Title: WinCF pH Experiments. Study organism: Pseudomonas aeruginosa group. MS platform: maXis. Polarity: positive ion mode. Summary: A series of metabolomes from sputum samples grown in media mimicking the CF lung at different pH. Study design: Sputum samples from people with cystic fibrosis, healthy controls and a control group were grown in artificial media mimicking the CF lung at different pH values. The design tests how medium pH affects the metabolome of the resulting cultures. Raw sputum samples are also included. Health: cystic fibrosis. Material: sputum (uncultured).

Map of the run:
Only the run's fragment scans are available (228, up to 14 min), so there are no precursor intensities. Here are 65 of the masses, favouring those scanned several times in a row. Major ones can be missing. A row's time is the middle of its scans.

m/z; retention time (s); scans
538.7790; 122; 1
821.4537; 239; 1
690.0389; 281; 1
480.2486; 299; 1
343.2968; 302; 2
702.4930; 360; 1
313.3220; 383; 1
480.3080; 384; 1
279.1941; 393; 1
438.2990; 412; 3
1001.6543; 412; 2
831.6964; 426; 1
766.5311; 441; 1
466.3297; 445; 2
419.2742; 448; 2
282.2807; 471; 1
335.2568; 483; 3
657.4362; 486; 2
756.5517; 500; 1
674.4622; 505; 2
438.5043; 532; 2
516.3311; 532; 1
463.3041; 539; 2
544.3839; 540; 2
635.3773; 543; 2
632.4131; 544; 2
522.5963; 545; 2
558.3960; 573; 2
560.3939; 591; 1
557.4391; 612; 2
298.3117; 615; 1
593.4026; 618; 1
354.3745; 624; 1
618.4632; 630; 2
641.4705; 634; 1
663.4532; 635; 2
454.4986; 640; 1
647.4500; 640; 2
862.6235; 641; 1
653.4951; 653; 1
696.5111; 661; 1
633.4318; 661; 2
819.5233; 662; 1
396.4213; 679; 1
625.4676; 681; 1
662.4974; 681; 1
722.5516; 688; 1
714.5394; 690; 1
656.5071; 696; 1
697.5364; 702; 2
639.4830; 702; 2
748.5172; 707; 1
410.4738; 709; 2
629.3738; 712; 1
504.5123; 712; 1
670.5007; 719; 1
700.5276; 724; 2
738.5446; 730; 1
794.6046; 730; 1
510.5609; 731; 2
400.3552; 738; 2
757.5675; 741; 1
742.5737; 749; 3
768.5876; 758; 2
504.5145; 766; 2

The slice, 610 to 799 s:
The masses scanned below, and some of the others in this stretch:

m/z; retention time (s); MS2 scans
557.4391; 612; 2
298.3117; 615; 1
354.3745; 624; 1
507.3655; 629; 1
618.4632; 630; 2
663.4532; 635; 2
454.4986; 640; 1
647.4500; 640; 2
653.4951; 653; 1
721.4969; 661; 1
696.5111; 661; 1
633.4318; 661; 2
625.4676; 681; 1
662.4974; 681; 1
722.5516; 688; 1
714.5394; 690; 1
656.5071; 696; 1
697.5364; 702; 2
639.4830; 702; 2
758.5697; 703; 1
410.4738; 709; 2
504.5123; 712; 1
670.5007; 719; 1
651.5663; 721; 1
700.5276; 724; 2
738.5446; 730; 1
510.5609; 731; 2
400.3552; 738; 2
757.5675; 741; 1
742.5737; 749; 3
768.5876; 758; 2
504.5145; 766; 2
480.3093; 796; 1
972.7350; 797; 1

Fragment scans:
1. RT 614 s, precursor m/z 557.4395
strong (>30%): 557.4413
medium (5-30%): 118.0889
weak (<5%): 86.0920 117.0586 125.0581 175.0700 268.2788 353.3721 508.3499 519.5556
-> Unknown.

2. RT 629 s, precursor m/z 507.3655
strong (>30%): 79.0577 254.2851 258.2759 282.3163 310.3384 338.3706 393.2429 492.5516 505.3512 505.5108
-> Not annotated.

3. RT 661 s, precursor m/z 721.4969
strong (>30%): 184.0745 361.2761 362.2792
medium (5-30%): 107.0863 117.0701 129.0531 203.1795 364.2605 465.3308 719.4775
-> By mass alone: 117.0701 C9H9+, 107.0863 C8H11+.

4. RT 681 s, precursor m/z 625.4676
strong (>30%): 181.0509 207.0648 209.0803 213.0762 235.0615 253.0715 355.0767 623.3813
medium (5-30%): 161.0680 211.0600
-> Unknown.

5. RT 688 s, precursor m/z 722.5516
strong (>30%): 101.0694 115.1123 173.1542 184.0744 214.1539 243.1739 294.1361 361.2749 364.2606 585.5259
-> By mass alone: 173.1542 C10H21O2+, 115.1123 C7H15O+.

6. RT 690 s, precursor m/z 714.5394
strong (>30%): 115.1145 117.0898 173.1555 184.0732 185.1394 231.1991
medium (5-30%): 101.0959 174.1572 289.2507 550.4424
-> Level 3: PC O-32:3 | C40H76NO7P | [M+H]+. Sum composition; the individual chains are not resolved.
Peak assignments: m/z 101.0959 C6H13O+; m/z 117.0898 C6H13O2+; m/z 184.0732 C5H15NO4P+; m/z 231.1991 C16H25N+•; m/z 289.2507 C20H33O+

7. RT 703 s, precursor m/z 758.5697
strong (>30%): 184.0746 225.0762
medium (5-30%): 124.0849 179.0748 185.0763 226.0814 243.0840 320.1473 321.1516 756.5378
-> [M+H]+ of PC 34:2, C42H80NO8P. (p = 1.00).
Peak assignments: m/z 225.0762 C11H13O5+

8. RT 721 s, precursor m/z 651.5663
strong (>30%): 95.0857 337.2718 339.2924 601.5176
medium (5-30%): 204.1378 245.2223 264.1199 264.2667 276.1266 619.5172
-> By mass alone: 95.0857 C7H11+. Tentative formulas, best first: C39H75N2O5+ 0.31.

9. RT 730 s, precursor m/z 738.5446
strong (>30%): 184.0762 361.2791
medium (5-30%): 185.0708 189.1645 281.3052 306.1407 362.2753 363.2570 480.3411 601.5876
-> A weak lead: PC 34:3, C42H78NO8P, [M+H-H2O]+. (p = 0.65).
Peak assignments: m/z 184.0762 C12H10NO+; m/z 189.1645 C14H21+; m/z 363.2570 C25H33NO+•; m/z 480.3411 C24H51NO6P+; m/z 601.5876 C41H77O2+

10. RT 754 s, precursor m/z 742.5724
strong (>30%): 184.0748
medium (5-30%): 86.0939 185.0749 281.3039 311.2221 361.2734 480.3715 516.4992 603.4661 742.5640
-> ether phosphatidylcholine; PC O-34:3; C42H80NO7P; [M+H]+.
Peak assignments: m/z 184.0748 C12H10NO+; m/z 311.2221 C18H31O4+; m/z 361.2734 C23H37O3+; m/z 516.4992 C31H66NO4+

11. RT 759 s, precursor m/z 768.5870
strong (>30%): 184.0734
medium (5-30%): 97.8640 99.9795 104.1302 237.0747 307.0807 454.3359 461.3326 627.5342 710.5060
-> ether phosphatidylcholine; PC O-36:4; C44H82NO7P; [M+H]+.
Peak assignments: m/z 184.0734 C5H15NO4P+; m/z 627.5342 C41H71O4+

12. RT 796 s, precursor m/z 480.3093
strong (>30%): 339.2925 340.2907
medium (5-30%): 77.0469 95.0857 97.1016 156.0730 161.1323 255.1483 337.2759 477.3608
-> Tentative composition C23H47NO7P+.

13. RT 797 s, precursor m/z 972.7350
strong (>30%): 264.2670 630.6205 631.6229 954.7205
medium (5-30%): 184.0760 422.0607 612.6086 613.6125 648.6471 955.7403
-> Ion C54H102NO13+, likely [M+H]+ of C54H101NO13; structure open. (p = 0.97). Likely class: Sphingolipids.
Peak assignments: m/z 184.0760 C12H10NO+; m/z 264.2670 C18H34N+; m/z 612.6086 C42H78NO+; m/z 613.6125 C39H81O4+; m/z 630.6205 C42H80NO2+; m/z 954.7205 C54H100NO12+

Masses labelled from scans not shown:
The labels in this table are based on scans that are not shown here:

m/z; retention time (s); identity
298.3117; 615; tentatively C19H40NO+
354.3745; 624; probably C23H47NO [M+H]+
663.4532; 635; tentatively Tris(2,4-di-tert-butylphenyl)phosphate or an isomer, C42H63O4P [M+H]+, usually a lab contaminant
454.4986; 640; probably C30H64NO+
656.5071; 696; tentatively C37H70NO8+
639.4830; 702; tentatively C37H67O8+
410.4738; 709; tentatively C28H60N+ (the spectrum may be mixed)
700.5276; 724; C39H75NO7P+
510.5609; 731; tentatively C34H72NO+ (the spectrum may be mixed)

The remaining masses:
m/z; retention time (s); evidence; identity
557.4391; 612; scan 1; unlabelled
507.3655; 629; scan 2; unlabelled
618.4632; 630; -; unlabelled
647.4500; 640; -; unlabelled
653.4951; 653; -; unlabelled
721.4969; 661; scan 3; unlabelled
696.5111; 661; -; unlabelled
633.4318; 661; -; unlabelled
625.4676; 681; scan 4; unlabelled
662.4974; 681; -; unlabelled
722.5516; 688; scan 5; unlabelled
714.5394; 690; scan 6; PC O-32:3, C40H76NO7P [M+H]+
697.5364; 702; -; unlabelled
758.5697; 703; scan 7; PC 34:2, C42H80NO8P [M+H]+
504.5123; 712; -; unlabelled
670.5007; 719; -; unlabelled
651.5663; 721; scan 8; unlabelled
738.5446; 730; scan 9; tentatively PC 34:3, C42H78NO8P [M+H-H2O]+
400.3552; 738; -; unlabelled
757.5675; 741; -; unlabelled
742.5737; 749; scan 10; PC O-34:3, C42H80NO7P [M+H]+
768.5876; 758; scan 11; PC O-36:4, C44H82NO7P [M+H]+
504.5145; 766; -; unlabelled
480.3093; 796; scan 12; tentatively C23H47NO7P+
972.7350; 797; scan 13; probably C54H101NO13 [M+H]+